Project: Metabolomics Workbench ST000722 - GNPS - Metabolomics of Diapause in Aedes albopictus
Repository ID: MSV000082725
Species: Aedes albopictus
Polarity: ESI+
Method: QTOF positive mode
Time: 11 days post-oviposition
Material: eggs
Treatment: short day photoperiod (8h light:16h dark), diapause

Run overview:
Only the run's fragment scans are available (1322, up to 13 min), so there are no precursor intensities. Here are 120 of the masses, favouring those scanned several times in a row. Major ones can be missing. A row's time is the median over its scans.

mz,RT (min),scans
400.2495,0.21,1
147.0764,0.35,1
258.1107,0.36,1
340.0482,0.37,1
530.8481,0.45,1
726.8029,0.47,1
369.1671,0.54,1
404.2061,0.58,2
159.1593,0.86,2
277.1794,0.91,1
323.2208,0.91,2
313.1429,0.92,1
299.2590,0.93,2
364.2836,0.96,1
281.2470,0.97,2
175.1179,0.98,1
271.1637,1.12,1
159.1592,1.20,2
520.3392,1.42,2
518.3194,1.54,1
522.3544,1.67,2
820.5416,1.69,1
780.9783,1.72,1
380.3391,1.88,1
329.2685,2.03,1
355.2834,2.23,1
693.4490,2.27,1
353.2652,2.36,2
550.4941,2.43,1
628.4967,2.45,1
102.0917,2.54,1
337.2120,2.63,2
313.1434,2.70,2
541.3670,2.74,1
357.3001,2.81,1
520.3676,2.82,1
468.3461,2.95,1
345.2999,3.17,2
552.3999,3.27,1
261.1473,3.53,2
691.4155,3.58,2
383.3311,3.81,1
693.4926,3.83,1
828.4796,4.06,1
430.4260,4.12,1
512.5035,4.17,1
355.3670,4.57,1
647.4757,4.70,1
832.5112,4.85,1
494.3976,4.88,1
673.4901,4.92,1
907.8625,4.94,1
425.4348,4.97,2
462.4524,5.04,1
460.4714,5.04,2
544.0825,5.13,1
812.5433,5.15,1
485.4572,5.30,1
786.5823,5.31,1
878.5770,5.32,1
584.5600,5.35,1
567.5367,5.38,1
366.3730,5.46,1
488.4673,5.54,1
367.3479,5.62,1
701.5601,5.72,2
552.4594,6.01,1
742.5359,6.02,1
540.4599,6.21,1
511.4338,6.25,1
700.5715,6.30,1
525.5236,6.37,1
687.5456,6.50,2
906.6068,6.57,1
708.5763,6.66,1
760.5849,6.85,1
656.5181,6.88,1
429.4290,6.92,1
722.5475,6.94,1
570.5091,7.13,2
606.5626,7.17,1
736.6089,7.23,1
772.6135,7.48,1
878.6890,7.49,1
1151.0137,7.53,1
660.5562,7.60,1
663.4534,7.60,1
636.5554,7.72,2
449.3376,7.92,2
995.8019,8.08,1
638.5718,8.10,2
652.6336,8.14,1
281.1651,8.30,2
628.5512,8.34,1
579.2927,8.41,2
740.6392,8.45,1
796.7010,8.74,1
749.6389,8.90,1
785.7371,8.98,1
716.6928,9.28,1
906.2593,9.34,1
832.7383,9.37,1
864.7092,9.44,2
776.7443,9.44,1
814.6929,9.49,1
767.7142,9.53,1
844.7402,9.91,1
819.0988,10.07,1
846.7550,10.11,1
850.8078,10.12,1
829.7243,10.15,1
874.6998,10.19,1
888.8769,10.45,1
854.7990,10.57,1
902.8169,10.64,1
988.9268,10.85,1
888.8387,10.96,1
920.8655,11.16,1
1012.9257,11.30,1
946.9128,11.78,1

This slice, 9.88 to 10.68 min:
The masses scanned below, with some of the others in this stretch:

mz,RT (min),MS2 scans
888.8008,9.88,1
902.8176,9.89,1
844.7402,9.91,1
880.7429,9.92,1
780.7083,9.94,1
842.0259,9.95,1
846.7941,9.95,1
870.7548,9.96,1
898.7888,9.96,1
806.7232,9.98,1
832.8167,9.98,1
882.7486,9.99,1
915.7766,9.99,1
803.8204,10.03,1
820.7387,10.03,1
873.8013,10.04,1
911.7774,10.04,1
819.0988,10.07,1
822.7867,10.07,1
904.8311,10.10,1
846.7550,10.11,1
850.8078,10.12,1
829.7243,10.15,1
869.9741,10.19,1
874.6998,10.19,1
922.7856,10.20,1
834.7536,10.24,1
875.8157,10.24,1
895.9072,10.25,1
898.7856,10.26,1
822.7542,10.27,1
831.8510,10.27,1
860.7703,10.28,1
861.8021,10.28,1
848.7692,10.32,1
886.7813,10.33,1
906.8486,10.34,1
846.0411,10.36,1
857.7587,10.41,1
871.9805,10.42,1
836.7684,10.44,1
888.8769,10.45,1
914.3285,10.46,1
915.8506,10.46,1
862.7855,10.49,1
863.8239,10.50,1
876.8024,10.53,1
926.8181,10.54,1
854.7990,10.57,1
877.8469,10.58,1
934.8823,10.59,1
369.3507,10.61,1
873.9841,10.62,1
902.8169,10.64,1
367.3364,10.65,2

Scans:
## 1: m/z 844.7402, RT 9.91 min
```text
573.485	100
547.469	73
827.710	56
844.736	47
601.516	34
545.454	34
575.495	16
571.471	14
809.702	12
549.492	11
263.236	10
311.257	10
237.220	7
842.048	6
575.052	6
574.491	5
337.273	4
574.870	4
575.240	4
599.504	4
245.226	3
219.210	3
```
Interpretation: Level 3: TG 50:4 | C53H94O6 | [M+NH4]+. Sum composition; the individual chains are not resolved.
Peak assignments: 844.736 = precursor; 827.710 = C53H95O6+ loss of NH3; 809.702 = C53H93O5+ loss of H2O + NH3; 601.516 = C39H69O4+; 573.485 = C37H65O4+; 571.471 = C37H63O4+; 547.469 = C35H63O4+; 545.454 = C35H61O4+; 311.257 = C19H35O3+; 263.236 = C18H31O+; 237.220 = C16H29O+

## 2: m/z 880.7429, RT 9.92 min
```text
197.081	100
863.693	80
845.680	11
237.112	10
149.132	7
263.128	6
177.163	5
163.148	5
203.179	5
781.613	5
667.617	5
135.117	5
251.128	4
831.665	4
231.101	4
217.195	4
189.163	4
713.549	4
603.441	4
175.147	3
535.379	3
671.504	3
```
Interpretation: Low-mass fragments fit 163.148 C12H19+, 149.132 C11H17+. Formula: undetermined. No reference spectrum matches.

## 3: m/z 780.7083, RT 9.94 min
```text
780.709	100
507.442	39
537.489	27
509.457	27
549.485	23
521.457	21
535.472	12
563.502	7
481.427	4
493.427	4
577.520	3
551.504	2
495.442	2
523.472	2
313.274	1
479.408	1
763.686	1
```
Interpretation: triacylglycerol; TG 45:1; C48H90O6; [M+NH4]+.
Peak assignments: 780.709 = precursor; 577.520 = C37H69O4+; 563.502 = C36H67O4+; 551.504 = C35H67O4+; 549.485 = C35H65O4+; 537.489 = C34H65O4+; 535.472 = C34H63O4+; 523.472 = C33H63O4+; 521.457 = C33H61O4+; 509.457 = C32H61O4+; 507.442 = C32H59O4+; 495.442 = C31H59O4+; 493.427 = C31H57O4+; 481.427 = C30H57O4+

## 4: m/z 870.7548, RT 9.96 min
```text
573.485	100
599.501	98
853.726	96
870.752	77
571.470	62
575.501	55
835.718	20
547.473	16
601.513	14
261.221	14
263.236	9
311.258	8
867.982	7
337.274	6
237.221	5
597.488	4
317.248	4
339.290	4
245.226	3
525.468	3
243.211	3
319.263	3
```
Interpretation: Level 3: TG 52:5 | C55H96O6 | [M+NH4]+.
Peak assignments: 870.752 = precursor; 853.726 = C55H97O6+ loss of NH3; 835.718 = C55H95O5+ loss of H2O + NH3; 599.501 = C39H67O4+; 597.488 = C39H65O4+; 575.501 = C37H67O4+; 573.485 = C37H65O4+; 571.470 = C37H63O4+; 547.473 = C35H63O4+; 337.274 = C21H37O3+; 317.248 = C21H33O2+; 311.258 = C19H35O3+; 263.236 = C18H31O+; 261.221 = C18H29O+; 237.221 = C16H29O+

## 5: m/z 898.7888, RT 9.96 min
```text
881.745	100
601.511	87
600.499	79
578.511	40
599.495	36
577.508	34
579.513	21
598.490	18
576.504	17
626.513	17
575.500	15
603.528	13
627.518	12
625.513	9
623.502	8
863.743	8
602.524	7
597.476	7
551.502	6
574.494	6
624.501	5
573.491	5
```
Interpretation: Composition C57H104NO6+; not identified further.

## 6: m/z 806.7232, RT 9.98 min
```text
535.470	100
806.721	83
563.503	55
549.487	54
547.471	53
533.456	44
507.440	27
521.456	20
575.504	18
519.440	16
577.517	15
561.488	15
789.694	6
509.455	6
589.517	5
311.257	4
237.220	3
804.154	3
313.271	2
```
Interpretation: Level 3: TG 47:2 | C50H92O6 | [M+NH4]+.
Peak assignments: 806.721 = precursor; 789.694 = C50H93O6+ loss of NH3; 589.517 = C38H69O4+; 577.517 = C37H69O4+; 575.504 = C37H67O4+; 563.503 = C36H67O4+; 561.488 = C36H65O4+; 549.487 = C35H65O4+; 547.471 = C35H63O4+; 535.470 = C34H63O4+; 533.456 = C34H61O4+; 521.456 = C33H61O4+; 519.440 = C33H59O4+; 509.455 = C32H61O4+; 507.440 = C32H59O4+

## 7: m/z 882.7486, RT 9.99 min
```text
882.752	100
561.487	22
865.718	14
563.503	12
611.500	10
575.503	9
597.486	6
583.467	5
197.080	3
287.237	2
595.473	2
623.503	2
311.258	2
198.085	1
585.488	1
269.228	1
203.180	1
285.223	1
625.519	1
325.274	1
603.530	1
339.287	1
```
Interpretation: Best ion formula, uncertain: C56H100NO6+.
Peak assignments: 882.752 = precursor; 625.519 = C41H69O4+; 623.503 = C41H67O4+; 611.500 = C40H67O4+; 597.486 = C39H65O4+; 595.473 = C39H63O4+; 585.488 = C38H65O4+; 575.503 = C37H67O4+; 563.503 = C36H67O4+; 561.487 = C36H65O4+; 325.274 = C20H37O3+; 311.258 = C19H35O3+; 287.237 = C20H31O+; 285.223 = C20H29O+; 203.180 = C15H23+; 197.080 = C10H13O4+

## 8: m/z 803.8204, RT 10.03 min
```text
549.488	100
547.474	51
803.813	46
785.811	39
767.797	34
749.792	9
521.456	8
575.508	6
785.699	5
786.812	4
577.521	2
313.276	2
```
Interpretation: Precursor loses H2O to 785.811, 2 H2O to 767.797. Formula: undetermined. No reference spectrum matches.

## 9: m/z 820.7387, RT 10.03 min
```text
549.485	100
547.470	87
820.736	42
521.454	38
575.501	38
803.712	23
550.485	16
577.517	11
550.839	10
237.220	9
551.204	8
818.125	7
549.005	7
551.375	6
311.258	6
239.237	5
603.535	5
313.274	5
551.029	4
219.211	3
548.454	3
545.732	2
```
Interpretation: [M+NH4]+ of TG 48:2, C51H94O6 (rule-based lipid annotation). Sum composition; the individual chains are not resolved.
Peak assignments: 820.736 = precursor; 803.712 = C51H95O6+ loss of NH3; 603.535 = C39H71O4+; 577.517 = C37H69O4+; 575.501 = C37H67O4+; 550.485 = C34H64NO4+; 549.485 = C35H65O4+; 547.470 = C35H63O4+; 521.454 = C33H61O4+; 313.274 = C19H37O3+; 311.258 = C19H35O3+; 239.237 = C16H31O+; 237.220 = C16H29O+

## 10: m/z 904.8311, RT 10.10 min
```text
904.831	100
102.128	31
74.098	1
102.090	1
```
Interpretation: Composition C57H110NO6+; not identified further. Estimated probability 0.94.

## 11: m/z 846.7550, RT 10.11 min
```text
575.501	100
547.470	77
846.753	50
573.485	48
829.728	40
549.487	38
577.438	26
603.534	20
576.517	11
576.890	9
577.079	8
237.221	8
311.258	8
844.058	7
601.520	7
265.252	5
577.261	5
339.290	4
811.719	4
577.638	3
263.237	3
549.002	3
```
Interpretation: Level 3: TG 50:3 | C53H96O6 | [M+NH4]+. Only the total of carbons and double bonds is known.
Peak assignments: 846.753 = precursor; 829.728 = C53H97O6+ loss of NH3; 811.719 = C53H95O5+ loss of H2O + NH3; 603.534 = C39H71O4+; 601.520 = C39H69O4+; 576.517 = C33H70NO6+; 575.501 = C37H67O4+; 573.485 = C37H65O4+; 549.487 = C35H65O4+; 547.470 = C35H63O4+; 339.290 = C21H39O3+; 311.258 = C19H35O3+; 265.252 = C18H33O+; 237.221 = C16H29O+

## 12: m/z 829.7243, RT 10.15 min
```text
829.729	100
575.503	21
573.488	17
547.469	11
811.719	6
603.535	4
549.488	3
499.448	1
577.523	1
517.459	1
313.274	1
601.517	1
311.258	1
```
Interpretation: Comes out with scan 11, and the two masses fit one molecule, C53H96O6, as [M+NH4]+ there and [M+H]+ here. The ion is then C53H97O6+.
Peak assignments: 829.729 = precursor; 811.719 = C53H95O5+ loss of H2O; 603.535 = C39H71O4+; 601.517 = C39H69O4+; 575.503 = C37H67O4+; 573.488 = C37H65O4+; 549.488 = C35H65O4+; 547.469 = C35H63O4+; 517.459 = C34H61O3+; 499.448 = C34H59O2+; 313.274 = C19H37O3+

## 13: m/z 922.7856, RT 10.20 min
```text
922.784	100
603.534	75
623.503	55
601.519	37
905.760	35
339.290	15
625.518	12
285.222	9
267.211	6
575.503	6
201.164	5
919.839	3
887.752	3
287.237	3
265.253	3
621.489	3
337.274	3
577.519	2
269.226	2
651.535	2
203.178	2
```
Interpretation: Level 3: TG 56:7 | C59H100O6 | [M+NH4]+.
Peak assignments: 922.784 = precursor; 905.760 = C59H101O6+ loss of NH3; 887.752 = C59H99O5+ loss of H2O + NH3; 625.518 = C41H69O4+; 623.503 = C41H67O4+; 603.534 = C39H71O4+; 601.519 = C39H69O4+; 575.503 = C37H67O4+; 339.290 = C21H39O3+; 287.237 = C20H31O+; 285.222 = C20H29O+; 267.211 = C20H27+; 201.164 = C15H21+

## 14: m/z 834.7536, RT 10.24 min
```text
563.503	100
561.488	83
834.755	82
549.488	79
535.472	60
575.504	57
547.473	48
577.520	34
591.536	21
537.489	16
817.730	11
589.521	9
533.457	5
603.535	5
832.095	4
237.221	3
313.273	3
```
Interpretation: triacylglycerol; TG 49:2; C52H96O6; [M+NH4]+.
Peak assignments: 834.755 = precursor; 817.730 = C52H97O6+ loss of NH3; 603.535 = C39H71O4+; 591.536 = C38H71O4+; 589.521 = C38H69O4+; 577.520 = C37H69O4+; 575.504 = C37H67O4+; 563.503 = C36H67O4+; 561.488 = C36H65O4+; 549.488 = C35H65O4+; 547.473 = C35H63O4+; 537.489 = C34H65O4+; 535.472 = C34H63O4+; 533.457 = C34H61O4+

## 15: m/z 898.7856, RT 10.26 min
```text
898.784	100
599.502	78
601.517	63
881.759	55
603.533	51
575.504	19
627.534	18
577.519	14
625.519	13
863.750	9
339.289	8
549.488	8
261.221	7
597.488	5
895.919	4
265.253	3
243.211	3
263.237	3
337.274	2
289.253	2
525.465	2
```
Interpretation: triacylglycerol; TG 54:5; C57H100O6; [M+NH4]+. Sum composition; the individual chains are not resolved.
Peak assignments: 898.784 = precursor; 881.759 = C57H101O6+ loss of NH3; 863.750 = C57H99O5+ loss of H2O + NH3; 627.534 = C41H71O4+; 625.519 = C41H69O4+; 603.533 = C39H71O4+; 601.517 = C39H69O4+; 599.502 = C39H67O4+; 597.488 = C39H65O4+; 577.519 = C37H69O4+; 575.504 = C37H67O4+; 549.488 = C35H65O4+; 339.289 = C21H39O3+; 265.253 = C18H33O+; 261.221 = C18H29O+; 243.211 = C18H27+

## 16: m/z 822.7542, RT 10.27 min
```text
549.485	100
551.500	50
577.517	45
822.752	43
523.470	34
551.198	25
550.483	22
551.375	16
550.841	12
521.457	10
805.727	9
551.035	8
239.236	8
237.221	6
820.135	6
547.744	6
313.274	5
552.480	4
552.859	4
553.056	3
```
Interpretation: Composition C51H100NO6+; not identified further. Estimated probability 1.00. Likely class: Glycerolipids.
Peak assignments: 822.752 = precursor; 805.727 = C51H97O6+ loss of NH3; 577.517 = C37H69O4+; 551.500 = C35H67O4+; 550.483 = C34H64NO4+; 549.485 = C35H65O4+; 523.470 = C33H63O4+; 521.457 = C33H61O4+; 313.274 = C19H37O3+; 239.236 = C16H31O+; 237.221 = C16H29O+

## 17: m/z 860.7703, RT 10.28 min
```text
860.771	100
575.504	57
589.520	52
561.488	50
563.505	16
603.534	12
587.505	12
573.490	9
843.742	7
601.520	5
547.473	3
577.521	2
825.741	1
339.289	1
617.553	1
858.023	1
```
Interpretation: Level 3: TG 51:3 | C54H98O6 | [M+NH4]+.
Peak assignments: 860.771 = precursor; 843.742 = C54H99O6+ loss of NH3; 603.534 = C39H71O4+; 601.520 = C39H69O4+; 589.520 = C38H69O4+; 587.505 = C38H67O4+; 575.504 = C37H67O4+; 573.490 = C37H65O4+; 563.505 = C36H67O4+; 561.488 = C36H65O4+; 547.473 = C35H63O4+

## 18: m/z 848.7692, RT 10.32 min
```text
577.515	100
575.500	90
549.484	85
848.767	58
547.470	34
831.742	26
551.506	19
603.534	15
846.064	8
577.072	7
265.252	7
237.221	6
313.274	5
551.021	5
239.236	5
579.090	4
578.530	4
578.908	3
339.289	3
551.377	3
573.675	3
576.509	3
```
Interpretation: [M+NH4]+ of TG 50:2, C53H98O6 (rule-based lipid annotation).
Peak assignments: 848.767 = precursor; 831.742 = C53H99O6+ loss of NH3; 603.534 = C39H71O4+; 577.515 = C37H69O4+; 575.500 = C37H67O4+; 551.506 = C35H67O4+; 549.484 = C35H65O4+; 547.470 = C35H63O4+; 313.274 = C19H37O3+; 265.252 = C18H33O+; 239.236 = C16H31O+; 237.221 = C16H29O+

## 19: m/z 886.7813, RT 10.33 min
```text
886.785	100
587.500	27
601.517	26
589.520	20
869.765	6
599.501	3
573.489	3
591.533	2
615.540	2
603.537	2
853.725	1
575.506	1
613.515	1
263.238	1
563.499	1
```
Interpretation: [M+NH4]+ of TG 53:4, C56H100O6 (rule-based lipid annotation).
Peak assignments: 886.785 = precursor; 603.537 = C39H71O4+; 601.517 = C39H69O4+; 599.501 = C39H67O4+; 591.533 = C38H71O4+; 589.520 = C38H69O4+; 587.500 = C38H67O4+; 573.489 = C37H65O4+

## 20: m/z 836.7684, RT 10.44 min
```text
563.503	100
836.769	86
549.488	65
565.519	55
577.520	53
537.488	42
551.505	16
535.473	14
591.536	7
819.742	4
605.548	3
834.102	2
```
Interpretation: Level 3: TG 49:1 | C52H98O6 | [M+NH4]+.
Peak assignments: 836.769 = precursor; 591.536 = C38H71O4+; 577.520 = C37H69O4+; 565.519 = C36H69O4+; 563.503 = C36H67O4+; 551.505 = C35H67O4+; 549.488 = C35H65O4+; 537.488 = C34H65O4+; 535.473 = C34H63O4+

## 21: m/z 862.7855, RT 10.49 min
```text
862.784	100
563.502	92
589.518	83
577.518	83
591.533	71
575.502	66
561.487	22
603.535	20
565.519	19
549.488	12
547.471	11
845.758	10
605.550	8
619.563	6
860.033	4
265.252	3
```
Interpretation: triacylglycerol; TG 51:2; C54H100O6; [M+NH4]+.
Peak assignments: 862.784 = precursor; 845.758 = C54H101O6+ loss of NH3; 619.563 = C40H75O4+; 605.550 = C39H73O4+; 603.535 = C39H71O4+; 591.533 = C38H71O4+; 589.518 = C38H69O4+; 577.518 = C37H69O4+; 575.502 = C37H67O4+; 565.519 = C36H69O4+; 563.502 = C36H67O4+; 561.487 = C36H65O4+; 549.488 = C35H65O4+; 547.471 = C35H63O4+

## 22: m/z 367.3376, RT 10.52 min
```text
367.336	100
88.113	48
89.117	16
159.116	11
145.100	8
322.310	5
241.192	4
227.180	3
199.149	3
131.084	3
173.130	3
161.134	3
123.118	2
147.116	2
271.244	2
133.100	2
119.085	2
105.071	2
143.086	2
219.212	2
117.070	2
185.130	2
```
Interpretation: Low-mass fragments fit 159.116 C12H15+, 145.100 C11H13+, 88.113 C5H14N+. Formula: undetermined. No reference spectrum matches.

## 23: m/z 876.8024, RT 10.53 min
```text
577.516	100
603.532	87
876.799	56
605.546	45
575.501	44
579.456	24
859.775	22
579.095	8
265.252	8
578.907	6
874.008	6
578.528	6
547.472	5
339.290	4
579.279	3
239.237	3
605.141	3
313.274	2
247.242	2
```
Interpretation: triacylglycerol; TG 52:2; C55H102O6; [M+NH4]+.
Peak assignments: 876.799 = precursor; 859.775 = C55H103O6+ loss of NH3; 605.546 = C39H73O4+; 603.532 = C39H71O4+; 577.516 = C37H69O4+; 575.501 = C37H67O4+; 547.472 = C35H63O4+; 339.290 = C21H39O3+; 265.252 = C18H33O+

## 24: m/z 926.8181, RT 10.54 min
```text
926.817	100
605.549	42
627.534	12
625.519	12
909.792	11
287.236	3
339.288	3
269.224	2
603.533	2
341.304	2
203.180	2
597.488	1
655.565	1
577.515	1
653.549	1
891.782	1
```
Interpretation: [M+NH4]+ of TG 56:5, C59H104O6 (rule-based lipid annotation).
Peak assignments: 926.817 = precursor; 909.792 = C59H105O6+ loss of NH3; 627.534 = C41H71O4+; 625.519 = C41H69O4+; 605.549 = C39H73O4+; 603.533 = C39H71O4+; 341.304 = C21H41O3+; 339.288 = C21H39O3+; 287.236 = C20H31O+; 203.180 = C15H23+

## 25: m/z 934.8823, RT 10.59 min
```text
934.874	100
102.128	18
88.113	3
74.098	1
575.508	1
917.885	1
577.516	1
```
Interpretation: Low-mass fragments fit 102.128 C6H16N+, 88.113 C5H14N+. Formula: undetermined. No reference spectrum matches.

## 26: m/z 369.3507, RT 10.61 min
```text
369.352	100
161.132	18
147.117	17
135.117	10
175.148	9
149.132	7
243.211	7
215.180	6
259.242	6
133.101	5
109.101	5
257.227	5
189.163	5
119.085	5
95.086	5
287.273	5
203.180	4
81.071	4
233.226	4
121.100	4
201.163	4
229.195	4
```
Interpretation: Composition C27H45+; not identified further. Estimated probability 1.00. Likely class: Steroids and steroid derivatives.
Peak assignments: 369.352 = precursor; 287.273 = C21H35+ loss of C6H10; 259.242 = C19H31+; 257.227 = C19H29+; 243.211 = C18H27+; 233.226 = C17H29+; 229.195 = C17H25+; 215.180 = C16H23+; 203.180 = C15H23+; 201.163 = C15H21+; 189.163 = C14H21+; 175.148 = C13H19+; 161.132 = C12H17+; 149.132 = C11H17+; 147.117 = C11H15+; 135.117 = C10H15+; 133.101 = C10H13+; 121.100 = C9H13+; 119.085 = C9H11+; 109.101 = C8H13+; 95.086 = C7H11+; 81.071 = C6H9+

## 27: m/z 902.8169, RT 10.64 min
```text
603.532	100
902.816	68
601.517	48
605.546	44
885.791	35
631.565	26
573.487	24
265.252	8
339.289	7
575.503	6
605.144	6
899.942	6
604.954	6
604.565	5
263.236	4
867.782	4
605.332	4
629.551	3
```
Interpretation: [M+NH4]+ of TG 54:3, C57H104O6 (rule-based lipid annotation). Sum composition; the individual chains are not resolved.
Peak assignments: 902.816 = precursor; 885.791 = C57H105O6+ loss of NH3; 867.782 = C57H103O5+ loss of H2O + NH3; 631.565 = C41H75O4+; 605.546 = C39H73O4+; 604.565 = C39H74NO3+; 603.532 = C39H71O4+; 601.517 = C39H69O4+; 575.503 = C37H67O4+; 573.487 = C37H65O4+; 339.289 = C21H39O3+; 265.252 = C18H33O+; 263.236 = C18H31O+

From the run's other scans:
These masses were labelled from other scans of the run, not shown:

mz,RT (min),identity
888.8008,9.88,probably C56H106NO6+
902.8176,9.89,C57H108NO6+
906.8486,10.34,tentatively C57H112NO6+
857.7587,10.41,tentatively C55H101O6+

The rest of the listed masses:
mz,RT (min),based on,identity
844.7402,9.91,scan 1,"TG 50:4, C53H94O6 [M+NH4]+"
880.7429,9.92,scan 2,not assigned
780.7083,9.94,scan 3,"TG 45:1, C48H90O6 [M+NH4]+"
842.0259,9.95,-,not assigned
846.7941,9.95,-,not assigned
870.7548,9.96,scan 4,"TG 52:5, C55H96O6 [M+NH4]+"
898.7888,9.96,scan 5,probably C57H104NO6+
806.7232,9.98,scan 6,"TG 47:2, C50H92O6 [M+NH4]+"
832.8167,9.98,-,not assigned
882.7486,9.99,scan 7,tentatively C56H100NO6+
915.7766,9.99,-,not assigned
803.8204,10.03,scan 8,not assigned
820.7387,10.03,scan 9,"TG 48:2, C51H94O6 [M+NH4]+"
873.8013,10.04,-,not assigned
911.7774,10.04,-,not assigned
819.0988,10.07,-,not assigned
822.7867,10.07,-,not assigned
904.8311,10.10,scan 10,C57H110NO6+
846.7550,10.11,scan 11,"TG 50:3, C53H96O6 [M+NH4]+"
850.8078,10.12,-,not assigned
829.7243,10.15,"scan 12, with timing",probably [M+H]+ of the molecule that gives 846.7550 (TG 50:3)
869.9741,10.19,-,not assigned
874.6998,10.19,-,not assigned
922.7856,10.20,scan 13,"TG 56:7, C59H100O6 [M+NH4]+"
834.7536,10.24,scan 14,"TG 49:2, C52H96O6 [M+NH4]+"
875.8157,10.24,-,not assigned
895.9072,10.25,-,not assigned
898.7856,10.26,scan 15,"TG 54:5, C57H100O6 [M+NH4]+"
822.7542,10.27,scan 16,C51H100NO6+
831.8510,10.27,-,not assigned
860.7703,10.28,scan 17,"TG 51:3, C54H98O6 [M+NH4]+"
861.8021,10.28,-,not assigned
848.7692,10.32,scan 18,"TG 50:2, C53H98O6 [M+NH4]+"
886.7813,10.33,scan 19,"TG 53:4, C56H100O6 [M+NH4]+"
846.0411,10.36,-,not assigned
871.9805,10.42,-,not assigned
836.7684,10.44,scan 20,"TG 49:1, C52H98O6 [M+NH4]+"
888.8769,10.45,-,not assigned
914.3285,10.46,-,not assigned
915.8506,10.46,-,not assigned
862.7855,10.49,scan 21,"TG 51:2, C54H100O6 [M+NH4]+"
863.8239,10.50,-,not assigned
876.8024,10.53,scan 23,"TG 52:2, C55H102O6 [M+NH4]+"
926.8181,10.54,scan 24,"TG 56:5, C59H104O6 [M+NH4]+"
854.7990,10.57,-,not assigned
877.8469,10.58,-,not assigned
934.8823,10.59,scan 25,not assigned
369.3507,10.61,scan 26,C27H45+
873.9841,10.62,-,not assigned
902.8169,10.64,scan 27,"TG 54:3, C57H104O6 [M+NH4]+"
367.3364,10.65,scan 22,not assigned

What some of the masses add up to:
- At 10.11 min, 2 masses probably come from one molecule, TG 50:3 (C53H96O6): 846.7550 [M+NH4]+ and 829.7243 [M+H]+.